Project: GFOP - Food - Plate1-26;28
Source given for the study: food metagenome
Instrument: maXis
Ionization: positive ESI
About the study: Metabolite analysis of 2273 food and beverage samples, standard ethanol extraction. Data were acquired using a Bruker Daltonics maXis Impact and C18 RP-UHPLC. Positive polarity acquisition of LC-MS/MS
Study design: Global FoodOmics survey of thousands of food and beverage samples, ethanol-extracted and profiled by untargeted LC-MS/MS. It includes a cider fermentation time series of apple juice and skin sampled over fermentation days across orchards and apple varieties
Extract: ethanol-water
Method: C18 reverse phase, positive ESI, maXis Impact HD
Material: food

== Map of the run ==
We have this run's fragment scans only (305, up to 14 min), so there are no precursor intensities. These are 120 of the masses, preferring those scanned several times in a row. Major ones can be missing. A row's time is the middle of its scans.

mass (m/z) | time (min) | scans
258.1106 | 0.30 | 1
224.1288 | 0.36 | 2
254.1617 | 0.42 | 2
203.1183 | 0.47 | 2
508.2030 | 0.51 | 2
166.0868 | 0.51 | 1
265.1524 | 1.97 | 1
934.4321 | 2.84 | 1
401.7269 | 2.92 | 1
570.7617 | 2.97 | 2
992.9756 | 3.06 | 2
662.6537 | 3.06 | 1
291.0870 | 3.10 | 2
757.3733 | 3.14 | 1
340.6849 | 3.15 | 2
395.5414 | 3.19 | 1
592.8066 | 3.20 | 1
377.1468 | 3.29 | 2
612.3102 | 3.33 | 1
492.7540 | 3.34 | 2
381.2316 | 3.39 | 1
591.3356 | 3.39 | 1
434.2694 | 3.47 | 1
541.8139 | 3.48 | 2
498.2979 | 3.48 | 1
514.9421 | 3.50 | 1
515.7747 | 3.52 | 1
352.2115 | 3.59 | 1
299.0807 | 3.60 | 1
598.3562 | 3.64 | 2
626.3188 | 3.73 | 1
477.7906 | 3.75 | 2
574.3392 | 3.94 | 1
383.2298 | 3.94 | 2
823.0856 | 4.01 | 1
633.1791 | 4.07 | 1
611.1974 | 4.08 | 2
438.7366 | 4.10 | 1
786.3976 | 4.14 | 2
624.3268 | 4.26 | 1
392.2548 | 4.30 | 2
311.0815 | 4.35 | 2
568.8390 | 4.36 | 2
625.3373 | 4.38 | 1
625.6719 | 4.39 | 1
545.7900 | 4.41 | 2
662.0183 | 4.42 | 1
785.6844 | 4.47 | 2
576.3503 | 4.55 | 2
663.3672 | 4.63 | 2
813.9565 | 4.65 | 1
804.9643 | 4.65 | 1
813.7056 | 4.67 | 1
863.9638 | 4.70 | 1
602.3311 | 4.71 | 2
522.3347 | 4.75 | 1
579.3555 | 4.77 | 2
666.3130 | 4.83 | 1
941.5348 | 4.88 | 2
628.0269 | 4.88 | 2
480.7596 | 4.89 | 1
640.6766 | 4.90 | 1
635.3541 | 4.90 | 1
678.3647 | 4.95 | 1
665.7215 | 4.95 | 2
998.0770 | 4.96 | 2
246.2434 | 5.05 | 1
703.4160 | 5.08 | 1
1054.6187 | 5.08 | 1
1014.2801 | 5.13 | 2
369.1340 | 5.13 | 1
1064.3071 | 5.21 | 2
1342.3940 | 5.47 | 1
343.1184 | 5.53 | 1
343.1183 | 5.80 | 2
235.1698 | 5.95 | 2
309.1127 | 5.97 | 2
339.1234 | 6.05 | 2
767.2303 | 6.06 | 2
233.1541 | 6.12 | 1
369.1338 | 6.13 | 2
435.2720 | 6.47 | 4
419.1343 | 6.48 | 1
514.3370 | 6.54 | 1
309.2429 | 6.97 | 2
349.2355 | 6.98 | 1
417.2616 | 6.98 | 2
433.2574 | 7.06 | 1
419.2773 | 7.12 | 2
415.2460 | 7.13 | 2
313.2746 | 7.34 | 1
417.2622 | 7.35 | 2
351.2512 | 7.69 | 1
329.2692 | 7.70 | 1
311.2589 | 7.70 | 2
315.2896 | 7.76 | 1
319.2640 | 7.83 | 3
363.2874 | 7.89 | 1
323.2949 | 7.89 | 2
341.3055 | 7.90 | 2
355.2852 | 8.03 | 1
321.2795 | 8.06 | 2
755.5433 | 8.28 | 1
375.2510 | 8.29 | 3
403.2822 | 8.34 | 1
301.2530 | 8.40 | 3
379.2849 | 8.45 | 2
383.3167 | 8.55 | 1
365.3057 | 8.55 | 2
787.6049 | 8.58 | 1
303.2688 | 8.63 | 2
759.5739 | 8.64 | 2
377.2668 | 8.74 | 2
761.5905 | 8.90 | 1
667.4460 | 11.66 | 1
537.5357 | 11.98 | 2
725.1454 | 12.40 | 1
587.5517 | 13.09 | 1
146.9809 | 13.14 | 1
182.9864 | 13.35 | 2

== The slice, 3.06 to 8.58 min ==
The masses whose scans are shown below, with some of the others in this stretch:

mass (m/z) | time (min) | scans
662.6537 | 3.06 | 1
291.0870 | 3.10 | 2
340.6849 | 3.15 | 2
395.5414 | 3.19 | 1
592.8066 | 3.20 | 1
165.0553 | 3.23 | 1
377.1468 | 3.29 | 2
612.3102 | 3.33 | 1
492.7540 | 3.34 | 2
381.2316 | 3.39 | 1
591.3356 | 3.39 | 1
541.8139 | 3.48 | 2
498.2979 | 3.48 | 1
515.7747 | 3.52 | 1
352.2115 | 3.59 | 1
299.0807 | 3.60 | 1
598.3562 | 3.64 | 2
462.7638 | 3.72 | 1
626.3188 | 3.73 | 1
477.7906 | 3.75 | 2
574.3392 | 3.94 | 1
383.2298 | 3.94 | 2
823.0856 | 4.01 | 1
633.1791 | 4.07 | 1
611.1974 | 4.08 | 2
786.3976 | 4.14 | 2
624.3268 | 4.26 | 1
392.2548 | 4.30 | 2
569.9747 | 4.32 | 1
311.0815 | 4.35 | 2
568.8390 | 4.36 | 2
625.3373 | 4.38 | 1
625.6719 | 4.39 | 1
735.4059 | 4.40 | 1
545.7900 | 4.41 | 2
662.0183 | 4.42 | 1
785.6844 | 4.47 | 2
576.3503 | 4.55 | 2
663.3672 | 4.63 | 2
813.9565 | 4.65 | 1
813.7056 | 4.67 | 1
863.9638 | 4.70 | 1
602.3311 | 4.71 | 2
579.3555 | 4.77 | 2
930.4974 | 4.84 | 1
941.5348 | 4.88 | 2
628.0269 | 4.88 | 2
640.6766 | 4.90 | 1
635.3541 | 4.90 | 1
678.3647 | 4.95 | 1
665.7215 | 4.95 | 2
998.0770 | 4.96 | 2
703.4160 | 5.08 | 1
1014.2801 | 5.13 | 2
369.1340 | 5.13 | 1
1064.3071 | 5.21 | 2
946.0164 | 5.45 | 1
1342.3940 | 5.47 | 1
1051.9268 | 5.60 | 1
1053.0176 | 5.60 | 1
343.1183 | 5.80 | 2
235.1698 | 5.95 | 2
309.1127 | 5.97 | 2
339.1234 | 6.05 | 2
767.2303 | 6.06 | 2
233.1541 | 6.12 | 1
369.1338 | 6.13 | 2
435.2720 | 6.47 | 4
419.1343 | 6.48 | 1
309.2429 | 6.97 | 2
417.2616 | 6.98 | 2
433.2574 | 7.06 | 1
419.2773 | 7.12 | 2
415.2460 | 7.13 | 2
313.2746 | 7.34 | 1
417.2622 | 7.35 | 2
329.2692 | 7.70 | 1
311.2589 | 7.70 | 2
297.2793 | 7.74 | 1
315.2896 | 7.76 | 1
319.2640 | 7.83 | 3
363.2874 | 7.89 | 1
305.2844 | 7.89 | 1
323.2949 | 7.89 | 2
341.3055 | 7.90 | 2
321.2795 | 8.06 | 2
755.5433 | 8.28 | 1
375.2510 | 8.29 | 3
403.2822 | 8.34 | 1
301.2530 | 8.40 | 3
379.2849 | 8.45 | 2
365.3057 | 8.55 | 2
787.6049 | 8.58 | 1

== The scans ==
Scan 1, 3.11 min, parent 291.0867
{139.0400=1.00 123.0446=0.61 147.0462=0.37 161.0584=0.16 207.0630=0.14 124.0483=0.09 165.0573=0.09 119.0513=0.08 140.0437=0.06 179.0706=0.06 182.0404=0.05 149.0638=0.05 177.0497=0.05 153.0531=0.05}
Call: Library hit: epicatechin; C15H14O6; [M+H]+; Oc1cc(O)c2c(c1)OC(c1ccc(O)c(O)c1)C(O)C2. Ambiguous: 3`,4,4`,5,7-Pentahydroxyflavan (Oc1cc(O)c2c(c1)OC(c1ccc(O)c(O)c1)CC2O) fits too.
Assigned peaks:
  179.0706 C10H11O3+
  139.0400 C7H7O3+
  123.0446 C7H7O2+

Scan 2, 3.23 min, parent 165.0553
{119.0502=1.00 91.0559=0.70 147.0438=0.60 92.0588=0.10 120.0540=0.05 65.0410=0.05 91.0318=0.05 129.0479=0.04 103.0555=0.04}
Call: Ion formula probably C9H9O3+. Another ion of the same compound would help confirm this.

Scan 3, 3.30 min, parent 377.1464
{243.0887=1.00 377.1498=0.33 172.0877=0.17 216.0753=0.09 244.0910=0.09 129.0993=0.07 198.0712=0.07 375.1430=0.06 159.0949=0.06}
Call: Best structure, with high confidence: Riboflavin, Cc1cc2nc3c(=O)[nH]c(=O)nc-3n(CC(O)C(O)C(O)CO)c2cc1C (C17H20N4O6, [M+H]+). (p = 0.94).
Possible structures for C17H20N4O6 [M+H]+ (probability):
  Riboflavin, Cc1cc2nc3c(=O)[nH]c(=O)nc-3n(CC(O)C(O)C(O)CO)c2cc1C, p=0.94
  not listed, p=0.06
Assigned peaks:
  243.0887 C12H11N4O2+
  172.0877 C10H10N3+

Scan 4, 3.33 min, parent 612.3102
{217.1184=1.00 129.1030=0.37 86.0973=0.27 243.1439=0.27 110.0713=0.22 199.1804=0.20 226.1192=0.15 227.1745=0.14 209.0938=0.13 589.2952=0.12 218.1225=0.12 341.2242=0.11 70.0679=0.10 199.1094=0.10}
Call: Low-mass fragments fit 129.1030 C6H13N2O+, 86.0973 C5H12N+. Formula: undetermined. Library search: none.

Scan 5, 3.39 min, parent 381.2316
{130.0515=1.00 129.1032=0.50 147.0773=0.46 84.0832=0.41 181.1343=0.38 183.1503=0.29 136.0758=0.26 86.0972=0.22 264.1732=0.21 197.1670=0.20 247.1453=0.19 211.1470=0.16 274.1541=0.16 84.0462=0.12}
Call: Low-mass fragments fit 147.0773 C5H11N2O3+, 129.1032 C6H13N2O+, 86.0972 C5H12N+. Formula: undetermined. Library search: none.

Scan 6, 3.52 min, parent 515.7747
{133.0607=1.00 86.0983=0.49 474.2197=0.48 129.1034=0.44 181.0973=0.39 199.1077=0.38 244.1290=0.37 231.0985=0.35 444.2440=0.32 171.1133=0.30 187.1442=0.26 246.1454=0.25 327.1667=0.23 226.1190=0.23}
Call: Low-mass fragments fit 171.1133 C8H15N2O2+, 129.1034 C6H13N2O+. Formula: undetermined. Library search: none.

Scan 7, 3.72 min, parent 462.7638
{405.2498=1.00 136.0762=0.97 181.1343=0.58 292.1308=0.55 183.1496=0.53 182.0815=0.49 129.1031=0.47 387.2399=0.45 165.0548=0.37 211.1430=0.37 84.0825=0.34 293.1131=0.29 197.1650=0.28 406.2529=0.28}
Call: Low-mass fragments fit 136.0762 C8H10NO+, 129.1031 C6H13N2O+. Formula: undetermined. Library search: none.

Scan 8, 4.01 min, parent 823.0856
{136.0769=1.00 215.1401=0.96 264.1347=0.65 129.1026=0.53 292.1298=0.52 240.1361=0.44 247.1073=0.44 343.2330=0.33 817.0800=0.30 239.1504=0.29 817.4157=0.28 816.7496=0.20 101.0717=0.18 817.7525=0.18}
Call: Low-mass fragments fit 136.0769 C8H10NO+, 129.1026 C6H13N2O+, 101.0717 C4H9N2O+. Formula: undetermined. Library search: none.

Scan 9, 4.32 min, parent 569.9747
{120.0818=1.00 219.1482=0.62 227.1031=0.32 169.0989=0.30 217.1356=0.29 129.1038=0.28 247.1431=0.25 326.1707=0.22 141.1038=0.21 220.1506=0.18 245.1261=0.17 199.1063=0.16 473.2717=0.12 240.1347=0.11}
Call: Low-mass fragments fit 120.0818 C8H10N+. Formula: undetermined. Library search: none.

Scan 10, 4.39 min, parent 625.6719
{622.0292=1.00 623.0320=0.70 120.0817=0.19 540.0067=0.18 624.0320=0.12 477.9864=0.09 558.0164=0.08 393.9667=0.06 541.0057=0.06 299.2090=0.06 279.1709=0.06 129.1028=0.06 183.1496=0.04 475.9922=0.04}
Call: Low-mass fragments fit 129.1028 C6H13N2O+, 120.0817 C8H10N+. Formula: undetermined. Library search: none.

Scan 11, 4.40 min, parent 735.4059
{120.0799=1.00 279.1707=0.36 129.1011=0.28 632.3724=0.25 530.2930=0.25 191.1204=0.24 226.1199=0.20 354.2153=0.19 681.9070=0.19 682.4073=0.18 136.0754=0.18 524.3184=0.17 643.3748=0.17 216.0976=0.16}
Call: Formula: undetermined. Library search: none.

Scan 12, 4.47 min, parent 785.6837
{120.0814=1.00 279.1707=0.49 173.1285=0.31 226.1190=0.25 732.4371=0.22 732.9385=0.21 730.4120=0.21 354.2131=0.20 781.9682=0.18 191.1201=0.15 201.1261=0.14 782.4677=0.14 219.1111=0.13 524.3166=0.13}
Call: Low-mass fragments fit 120.0814 C8H10N+. Formula: undetermined. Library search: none.

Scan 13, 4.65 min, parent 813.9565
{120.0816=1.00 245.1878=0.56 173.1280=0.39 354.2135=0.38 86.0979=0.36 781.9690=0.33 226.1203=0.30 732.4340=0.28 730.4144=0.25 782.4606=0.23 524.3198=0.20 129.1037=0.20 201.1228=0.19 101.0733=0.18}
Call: Low-mass fragments fit 120.0816 C8H10N+. Formula: undetermined. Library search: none.

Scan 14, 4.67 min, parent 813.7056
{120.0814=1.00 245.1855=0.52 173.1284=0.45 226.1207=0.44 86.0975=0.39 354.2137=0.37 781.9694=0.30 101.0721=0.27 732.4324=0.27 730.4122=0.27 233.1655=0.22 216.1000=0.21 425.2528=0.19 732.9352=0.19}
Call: Low-mass fragments fit 120.0814 C8H10N+. Formula: undetermined. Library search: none.

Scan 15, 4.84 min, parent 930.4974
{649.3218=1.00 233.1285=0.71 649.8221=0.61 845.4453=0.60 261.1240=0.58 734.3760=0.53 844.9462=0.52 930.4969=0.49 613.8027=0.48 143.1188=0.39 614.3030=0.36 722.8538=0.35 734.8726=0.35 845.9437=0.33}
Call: Low-mass fragments fit 143.1188 C7H15N2O+. Formula: undetermined. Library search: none.

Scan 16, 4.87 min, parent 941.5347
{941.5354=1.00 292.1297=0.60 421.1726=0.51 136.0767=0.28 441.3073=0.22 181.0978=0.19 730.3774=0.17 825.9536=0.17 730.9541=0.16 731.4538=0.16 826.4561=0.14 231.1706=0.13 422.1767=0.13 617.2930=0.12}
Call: Low-mass fragments fit 136.0767 C8H10NO+. Formula: undetermined. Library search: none.

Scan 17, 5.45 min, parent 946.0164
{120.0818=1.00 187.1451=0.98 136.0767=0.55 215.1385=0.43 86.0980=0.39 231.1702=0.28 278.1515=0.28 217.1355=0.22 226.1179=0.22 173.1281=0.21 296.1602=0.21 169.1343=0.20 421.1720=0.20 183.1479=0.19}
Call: Low-mass fragments fit 169.1343 C9H17N2O+, 136.0767 C8H10NO+, 120.0818 C8H10N+. Formula: undetermined. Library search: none.

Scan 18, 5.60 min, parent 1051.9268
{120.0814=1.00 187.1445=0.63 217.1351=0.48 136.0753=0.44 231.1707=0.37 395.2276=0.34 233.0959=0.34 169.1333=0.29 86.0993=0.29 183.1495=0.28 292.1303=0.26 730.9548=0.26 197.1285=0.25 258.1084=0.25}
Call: Low-mass fragments fit 120.0814 C8H10N+. Formula: undetermined. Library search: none.

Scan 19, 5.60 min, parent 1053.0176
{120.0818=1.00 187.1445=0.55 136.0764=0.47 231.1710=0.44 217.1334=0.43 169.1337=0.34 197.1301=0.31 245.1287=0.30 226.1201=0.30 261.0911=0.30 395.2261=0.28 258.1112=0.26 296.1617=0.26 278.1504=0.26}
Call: Low-mass fragments fit 136.0764 C8H10NO+, 120.0818 C8H10N+. Formula: undetermined. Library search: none.

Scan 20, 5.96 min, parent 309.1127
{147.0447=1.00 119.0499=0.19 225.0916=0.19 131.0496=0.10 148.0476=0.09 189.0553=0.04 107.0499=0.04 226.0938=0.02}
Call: Level 2: Bisdemethoxycurcumin | C19H16O4 | [M+H]+ | C(=O)(C=Cc1ccc(O)cc1)CC(=O)C=Cc1ccc(O)cc1 The spectrum does not separate it from 5-hydroxy-1,7-bis(4-hydroxyphenyl)hepta-1,4,6-trien-3-one (O=C(C=Cc1ccc(O)cc1)C=C(O)C=Cc1ccc(O)cc1).
Assigned peaks:
  225.0916 C15H13O2+ loss of C4H4O2
  189.0553 C11H9O3+
  147.0447 C9H7O2+
  131.0496 C9H7O+
  119.0499 C8H7O+
  107.0499 C7H7O+

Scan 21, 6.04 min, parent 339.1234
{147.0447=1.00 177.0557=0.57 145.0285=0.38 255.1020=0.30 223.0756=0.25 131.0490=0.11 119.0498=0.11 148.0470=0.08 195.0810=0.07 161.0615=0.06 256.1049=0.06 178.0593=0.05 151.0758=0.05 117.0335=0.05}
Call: [M+H]+, C20H18O5, COc1cc(C=CC(=O)CC(=O)C=Cc2ccc(O)cc2)ccc1O, Demethoxycurcumin [level 2].
Assigned peaks:
  255.1020 C16H15O3+ loss of C4H4O2
  223.0756 C15H11O2+
  195.0810 C14H11O+
  177.0557 C10H9O3+ feruloyl acylium
  161.0615 C10H9O2+
  151.0758 C9H11O2+
  147.0447 C9H7O2+ coumaroyl acylium
  145.0285 C9H5O2+
  131.0490 C9H7O+
  119.0498 C8H7O+
  117.0335 C8H5O+

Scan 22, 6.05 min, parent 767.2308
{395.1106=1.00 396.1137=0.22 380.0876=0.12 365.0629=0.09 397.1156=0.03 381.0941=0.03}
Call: The ion is C40H40NaO14+.

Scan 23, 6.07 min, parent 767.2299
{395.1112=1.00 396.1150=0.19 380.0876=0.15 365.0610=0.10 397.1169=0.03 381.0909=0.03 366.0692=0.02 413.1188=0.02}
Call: The ion is C40H40NaO14+. (p = 1.00).
Assigned peaks:
  395.1112 C20H20NaO7+
  380.0876 C19H17NaO7+•

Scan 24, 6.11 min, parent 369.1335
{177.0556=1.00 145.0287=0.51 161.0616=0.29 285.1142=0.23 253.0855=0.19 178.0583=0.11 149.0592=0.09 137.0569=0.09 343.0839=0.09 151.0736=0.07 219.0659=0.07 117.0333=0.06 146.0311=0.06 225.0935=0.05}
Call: C21H20O6, seen as [M+H]+. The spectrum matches curcumin, COc1cc(C=CC(=O)CC(=O)C=Cc2ccc(O)c(OC)c2)ccc1O (MSI level 2). The spectrum does not separate it from COc1cc(C=CC(=O)C=C(O)C=Cc2ccc(O)c(OC)c2)ccc1O.
Assigned peaks:
  285.1142 C17H17O4+ loss of C4H4O2
  219.0659 C12H11O4+
  177.0556 C10H9O3+
  145.0287 C9H5O2+
  117.0333 C8H5O+

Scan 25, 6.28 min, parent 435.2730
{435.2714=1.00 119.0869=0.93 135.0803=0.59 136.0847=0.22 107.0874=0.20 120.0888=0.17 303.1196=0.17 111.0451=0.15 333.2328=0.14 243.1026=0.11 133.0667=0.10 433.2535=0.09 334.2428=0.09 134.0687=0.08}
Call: Likely formula C23H40O6 ([M+Na]+, ion C23H40NaO6+). A better scan would help confirm this. (p = 0.90).
Assigned peaks:
  435.2714 C23H40NaO6+ precursor
  135.0803 C9H11O+
  119.0869 C9H11+
  111.0451 C6H7O2+

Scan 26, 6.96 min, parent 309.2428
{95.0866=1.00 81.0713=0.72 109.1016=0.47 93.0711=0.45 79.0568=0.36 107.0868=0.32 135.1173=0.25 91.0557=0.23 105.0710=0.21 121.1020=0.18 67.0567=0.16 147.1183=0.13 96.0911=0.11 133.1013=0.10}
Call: The ion is C19H33O3+. (p = 1.00).
Possible structures for C19H34O4 [M+H-H2O]+ (probability):
  Avocadyne Acetate, C#CCCCCCCCCCCCC(O)CC(O)COC(C)=O, p=0.11
  not listed, p=0.89
Assigned peaks:
  147.1183 C11H15+
  135.1173 C10H15+
  133.1013 C10H13+
  121.1020 C9H13+
  109.1016 C8H13+
  107.0868 C8H11+
  105.0710 C8H9+
  95.0866 C7H11+
  93.0711 C7H9+
  91.0557 C7H7+

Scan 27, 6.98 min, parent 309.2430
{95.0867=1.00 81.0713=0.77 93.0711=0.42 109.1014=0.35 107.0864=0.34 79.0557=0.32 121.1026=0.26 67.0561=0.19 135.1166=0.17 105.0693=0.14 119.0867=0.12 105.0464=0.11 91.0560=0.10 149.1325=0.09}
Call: The ion is C19H33O3+. A better scan would help confirm this. (p = 0.98).
Assigned peaks:
  149.1325 C11H17+
  135.1166 C10H15+
  121.1026 C9H13+
  119.0867 C9H11+
  109.1014 C8H13+
  107.0864 C8H11+
  95.0867 C7H11+
  93.0711 C7H9+
  81.0713 C6H9+

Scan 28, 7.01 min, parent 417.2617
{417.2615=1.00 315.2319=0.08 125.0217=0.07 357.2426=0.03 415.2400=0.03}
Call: The ion is C23H38NaO5+. (p = 0.97).
Possible structures for C23H38O5 [M+Na]+ (probability):
  krempfielin J, C=C1CCC(C(C)C)C2C1C1CC(C)(O)C(OC)CCC(C)(OC(C)=O)C2O1, p=0.07
  COC1CCC2(C)OCC(C)C3CC(C)C(OC(C)=O)C4C(CC1C)OC2C34, p=0.05
  not listed, p=0.88
Assigned peaks:
  417.2615 C23H38NaO5+ precursor
  357.2426 C21H34NaO3+ loss of C2H4O2
  315.2319 C19H32NaO2+
  125.0217 C4H6NaO3+

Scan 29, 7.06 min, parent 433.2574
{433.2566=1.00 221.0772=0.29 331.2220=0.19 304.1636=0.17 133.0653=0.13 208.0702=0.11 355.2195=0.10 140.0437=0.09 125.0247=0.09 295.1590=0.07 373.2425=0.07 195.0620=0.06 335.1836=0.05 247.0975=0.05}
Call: The ion is C23H38NaO6+. A better scan would help confirm this.

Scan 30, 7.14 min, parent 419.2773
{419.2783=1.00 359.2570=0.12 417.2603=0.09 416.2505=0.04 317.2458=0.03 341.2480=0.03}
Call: Ion formula probably C23H40NaO5+. (p = 0.84).
Assigned peaks:
  419.2783 C23H40NaO5+ precursor
  359.2570 C21H36NaO3+ loss of C2H4O2
  341.2480 C21H34NaO2+ loss of C2H6O3
  317.2458 C19H34NaO2+

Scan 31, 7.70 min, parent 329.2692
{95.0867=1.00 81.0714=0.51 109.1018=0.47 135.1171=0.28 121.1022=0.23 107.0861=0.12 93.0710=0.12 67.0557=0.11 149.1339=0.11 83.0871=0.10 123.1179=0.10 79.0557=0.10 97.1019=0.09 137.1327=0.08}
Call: Tentatively Avocadene 1-acetate, C=CCCCCCCCCCCCC(O)CC(O)COC(C)=O or a related isomer (C19H36O4, [M+H]+). (p = 0.67). Class: Fatty Acyls.
Assigned peaks:
  149.1339 C11H17+
  137.1327 C10H17+
  135.1171 C10H15+
  123.1179 C9H15+
  121.1022 C9H13+
  109.1018 C8H13+
  107.0861 C8H11+
  97.1019 C7H13+
  95.0867 C7H11+
  93.0710 C7H9+

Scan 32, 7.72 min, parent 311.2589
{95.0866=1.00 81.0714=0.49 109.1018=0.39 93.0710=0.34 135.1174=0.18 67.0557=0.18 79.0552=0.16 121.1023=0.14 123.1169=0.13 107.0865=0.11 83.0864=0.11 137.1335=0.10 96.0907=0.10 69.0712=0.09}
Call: Appears at about the same time as scan 31, and together they fit one molecule, C19H36O4, as [M+H]+ there and [M+H-H2O]+ here. That would make the ion C19H35O3+.
Assigned peaks:
  137.1335 C10H17+
  135.1174 C10H15+
  123.1169 C9H15+
  121.1023 C9H13+
  109.1018 C8H13+
  107.0865 C8H11+
  95.0866 C7H11+
  93.0710 C7H9+
  83.0864 C6H11+
  79.0552 C6H7+
  69.0712 C5H9+

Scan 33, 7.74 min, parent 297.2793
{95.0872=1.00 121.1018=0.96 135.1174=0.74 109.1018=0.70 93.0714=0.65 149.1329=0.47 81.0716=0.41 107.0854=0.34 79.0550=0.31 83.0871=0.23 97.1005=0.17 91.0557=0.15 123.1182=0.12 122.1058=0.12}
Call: Likely formula C19H36O2 ([M+H]+, ion C19H37O2+). (p = 0.75).
Assigned peaks:
  149.1329 C11H17+
  135.1174 C10H15+
  123.1182 C9H15+
  121.1018 C9H13+
  109.1018 C8H13+
  107.0854 C8H11+
  91.0557 C7H7+
  79.0550 C6H7+

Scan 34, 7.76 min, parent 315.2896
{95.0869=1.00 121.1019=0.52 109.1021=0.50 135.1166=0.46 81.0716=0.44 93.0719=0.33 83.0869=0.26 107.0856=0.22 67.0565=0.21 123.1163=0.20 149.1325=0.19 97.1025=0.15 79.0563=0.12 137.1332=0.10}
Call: Ion formula probably C19H39O3+. Another ion of the same compound would help confirm this. (p = 0.89).
Assigned peaks:
  149.1325 C11H17+
  137.1332 C10H17+
  135.1166 C10H15+
  121.1019 C9H13+
  109.1021 C8H13+
  107.0856 C8H11+
  97.1025 C7H13+
  95.0869 C7H11+
  83.0869 C6H11+

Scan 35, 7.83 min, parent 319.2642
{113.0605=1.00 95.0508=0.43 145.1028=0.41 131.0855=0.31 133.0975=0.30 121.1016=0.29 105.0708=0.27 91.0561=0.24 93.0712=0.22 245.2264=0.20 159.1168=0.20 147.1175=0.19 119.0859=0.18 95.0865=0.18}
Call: The ion is C21H35O2+. (p = 0.99).
Assigned peaks:
  159.1168 C12H15+
  147.1175 C11H15+
  145.1028 C11H13+
  131.0855 C10H11+
  121.1016 C9H13+
  119.0859 C9H11+
  113.0605 C6H9O2+
  105.0708 C8H9+
  95.0865 C7H11+
  93.0712 C7H9+

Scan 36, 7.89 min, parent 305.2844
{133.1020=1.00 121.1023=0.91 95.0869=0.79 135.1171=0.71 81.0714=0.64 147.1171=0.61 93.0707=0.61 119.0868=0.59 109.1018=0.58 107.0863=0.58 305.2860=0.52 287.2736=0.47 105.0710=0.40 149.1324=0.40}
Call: Tentatively the lipid FA 21:2 (C21H38O2, [M+H-H2O]+). (p = 0.58).
Assigned peaks:
  305.2860 C21H37O+ precursor
  149.1324 C11H17+
  147.1171 C11H15+
  135.1171 C10H15+
  133.1020 C10H13+
  121.1023 C9H13+
  119.0868 C9H11+
  109.1018 C8H13+
  107.0863 C8H11+
  105.0710 C8H9+
  95.0869 C7H11+
  93.0707 C7H9+

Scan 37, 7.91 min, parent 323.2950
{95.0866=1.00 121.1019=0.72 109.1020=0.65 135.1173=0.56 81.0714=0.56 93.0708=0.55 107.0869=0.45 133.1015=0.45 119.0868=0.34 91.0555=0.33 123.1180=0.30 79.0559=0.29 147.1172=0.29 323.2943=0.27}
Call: Elutes with scan 36, and the two masses fit one molecule, C21H38O2, as [M+H-H2O]+ there and [M+H]+ here. The ion is then C21H39O2+.
Assigned peaks:
  323.2943 C21H39O2+ precursor
  147.1172 C11H15+
  135.1173 C10H15+
  133.1015 C10H13+
  123.1180 C9H15+
  121.1019 C9H13+
  119.0868 C9H11+
  109.1020 C8H13+
  107.0869 C8H11+
  95.0866 C7H11+
  93.0708 C7H9+
  91.0555 C7H7+

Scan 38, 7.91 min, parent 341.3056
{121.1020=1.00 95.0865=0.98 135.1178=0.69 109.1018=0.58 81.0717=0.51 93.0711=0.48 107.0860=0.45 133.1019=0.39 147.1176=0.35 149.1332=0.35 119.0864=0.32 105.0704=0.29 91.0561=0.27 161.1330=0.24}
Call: The ion is C21H41O3+. (p = 1.00).
Assigned peaks:
  161.1330 C12H17+
  149.1332 C11H17+
  147.1176 C11H15+
  135.1178 C10H15+
  133.1019 C10H13+
  121.1020 C9H13+
  119.0864 C9H11+
  109.1018 C8H13+
  107.0860 C8H11+
  105.0704 C8H9+
  95.0865 C7H11+
  93.0711 C7H9+

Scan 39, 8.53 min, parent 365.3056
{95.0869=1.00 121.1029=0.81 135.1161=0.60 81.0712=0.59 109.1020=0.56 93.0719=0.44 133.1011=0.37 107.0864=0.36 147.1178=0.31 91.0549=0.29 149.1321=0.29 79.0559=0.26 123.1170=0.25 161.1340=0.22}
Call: The ion is C23H41O3+. Another ion of the same compound would help confirm this. (p = 0.93).
Assigned peaks:
  161.1340 C12H17+
  147.1178 C11H15+
  133.1011 C10H13+
  123.1170 C9H15+
  109.1020 C8H13+
  107.0864 C8H11+
  95.0869 C7H11+
  91.0549 C7H7+
  81.0712 C6H9+

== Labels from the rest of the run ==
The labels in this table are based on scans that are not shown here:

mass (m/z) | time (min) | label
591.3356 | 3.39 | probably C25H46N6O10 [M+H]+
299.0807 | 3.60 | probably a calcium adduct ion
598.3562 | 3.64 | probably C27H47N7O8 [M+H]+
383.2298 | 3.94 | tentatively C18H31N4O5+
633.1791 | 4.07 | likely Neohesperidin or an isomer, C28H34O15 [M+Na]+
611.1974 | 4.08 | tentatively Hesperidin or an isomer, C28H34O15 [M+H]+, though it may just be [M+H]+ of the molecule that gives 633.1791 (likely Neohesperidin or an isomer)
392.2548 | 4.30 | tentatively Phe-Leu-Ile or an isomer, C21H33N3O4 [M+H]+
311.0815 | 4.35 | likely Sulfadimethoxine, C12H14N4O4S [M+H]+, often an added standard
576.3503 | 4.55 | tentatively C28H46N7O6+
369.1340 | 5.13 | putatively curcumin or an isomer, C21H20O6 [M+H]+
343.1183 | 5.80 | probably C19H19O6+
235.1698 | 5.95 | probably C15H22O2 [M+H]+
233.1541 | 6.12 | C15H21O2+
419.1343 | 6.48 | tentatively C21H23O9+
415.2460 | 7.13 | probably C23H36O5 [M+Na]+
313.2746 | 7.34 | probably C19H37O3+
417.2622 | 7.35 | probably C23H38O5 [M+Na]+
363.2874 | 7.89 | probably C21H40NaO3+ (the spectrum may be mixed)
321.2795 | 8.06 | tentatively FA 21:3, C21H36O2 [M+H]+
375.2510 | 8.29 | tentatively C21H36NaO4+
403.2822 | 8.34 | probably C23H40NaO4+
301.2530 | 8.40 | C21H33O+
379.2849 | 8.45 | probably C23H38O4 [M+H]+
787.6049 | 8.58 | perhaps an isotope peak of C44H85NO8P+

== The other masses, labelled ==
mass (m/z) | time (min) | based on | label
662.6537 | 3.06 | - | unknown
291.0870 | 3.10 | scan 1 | putatively epicatechin or an isomer, C15H14O6 [M+H]+
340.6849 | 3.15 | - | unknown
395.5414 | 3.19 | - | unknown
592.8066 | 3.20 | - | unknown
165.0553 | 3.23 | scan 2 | tentatively C9H9O3+
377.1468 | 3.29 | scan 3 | Riboflavin, C17H20N4O6 [M+H]+
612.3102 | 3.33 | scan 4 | unknown
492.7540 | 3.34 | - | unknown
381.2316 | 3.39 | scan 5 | unknown
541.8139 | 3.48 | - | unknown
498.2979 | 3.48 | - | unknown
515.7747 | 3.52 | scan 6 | unknown
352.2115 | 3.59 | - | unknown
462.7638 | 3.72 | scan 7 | unknown
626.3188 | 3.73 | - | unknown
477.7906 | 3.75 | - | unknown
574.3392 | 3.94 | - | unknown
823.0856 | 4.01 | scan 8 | unknown
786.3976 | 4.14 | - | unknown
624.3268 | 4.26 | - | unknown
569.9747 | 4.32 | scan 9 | unknown
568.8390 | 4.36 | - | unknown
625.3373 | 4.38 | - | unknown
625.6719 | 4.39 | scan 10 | unknown
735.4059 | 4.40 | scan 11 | unknown
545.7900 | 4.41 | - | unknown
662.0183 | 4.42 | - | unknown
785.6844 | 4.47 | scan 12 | unknown
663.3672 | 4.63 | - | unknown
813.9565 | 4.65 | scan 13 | unknown
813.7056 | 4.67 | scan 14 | unknown
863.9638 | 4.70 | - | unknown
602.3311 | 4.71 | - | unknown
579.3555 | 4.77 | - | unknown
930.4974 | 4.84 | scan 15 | unknown
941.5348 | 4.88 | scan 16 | unknown
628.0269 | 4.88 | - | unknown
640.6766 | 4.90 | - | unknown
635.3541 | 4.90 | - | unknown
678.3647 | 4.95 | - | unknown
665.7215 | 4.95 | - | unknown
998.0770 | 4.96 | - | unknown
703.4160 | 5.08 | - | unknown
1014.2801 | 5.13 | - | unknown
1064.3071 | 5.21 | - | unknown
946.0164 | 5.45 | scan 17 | unknown
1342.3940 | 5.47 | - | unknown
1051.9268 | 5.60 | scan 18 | unknown
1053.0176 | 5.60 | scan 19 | unknown
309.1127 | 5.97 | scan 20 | putatively Bisdemethoxycurcumin or an isomer, C19H16O4 [M+H]+
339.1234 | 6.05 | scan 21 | putatively Demethoxycurcumin, C20H18O5 [M+H]+
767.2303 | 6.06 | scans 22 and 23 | probably C40H40NaO14+
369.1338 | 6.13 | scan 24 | putatively curcumin or an isomer, C21H20O6 [M+H]+
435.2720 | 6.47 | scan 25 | probably C23H40O6 [M+Na]+
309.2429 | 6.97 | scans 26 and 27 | C19H33O3+
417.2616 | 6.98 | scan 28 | C23H38NaO5+
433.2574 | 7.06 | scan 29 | probably C23H38NaO6+
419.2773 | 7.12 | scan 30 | tentatively C23H40NaO5+
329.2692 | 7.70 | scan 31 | tentatively Avocadene 1-acetate or an isomer, C19H36O4 [M+H]+
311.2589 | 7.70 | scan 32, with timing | probably [M+H-H2O]+ of the molecule that gives 329.2692 (tentatively Avocadene 1-acetate or an isomer)
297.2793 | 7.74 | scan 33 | probably C19H36O2 [M+H]+
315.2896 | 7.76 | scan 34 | tentatively C19H39O3+
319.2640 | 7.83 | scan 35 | C21H35O2+
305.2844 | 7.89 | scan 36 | tentatively FA 21:2, C21H38O2 [M+H-H2O]+
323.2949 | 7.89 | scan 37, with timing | probably [M+H]+ of the molecule that gives 305.2844 (tentatively FA 21:2)
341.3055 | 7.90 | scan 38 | C21H41O3+
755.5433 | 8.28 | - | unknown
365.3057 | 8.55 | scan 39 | probably C23H41O3+

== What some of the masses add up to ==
- At 7.70 min, 2 masses probably come from one molecule, tentatively Avocadene 1-acetate or an isomer (C19H36O4): 329.2692 [M+H]+ and 311.2589 [M+H-H2O]+.
- At 7.89 min, 2 masses probably come from one molecule, tentatively FA 21:2 (C21H38O2): 305.2844 [M+H-H2O]+ and 323.2949 [M+H]+.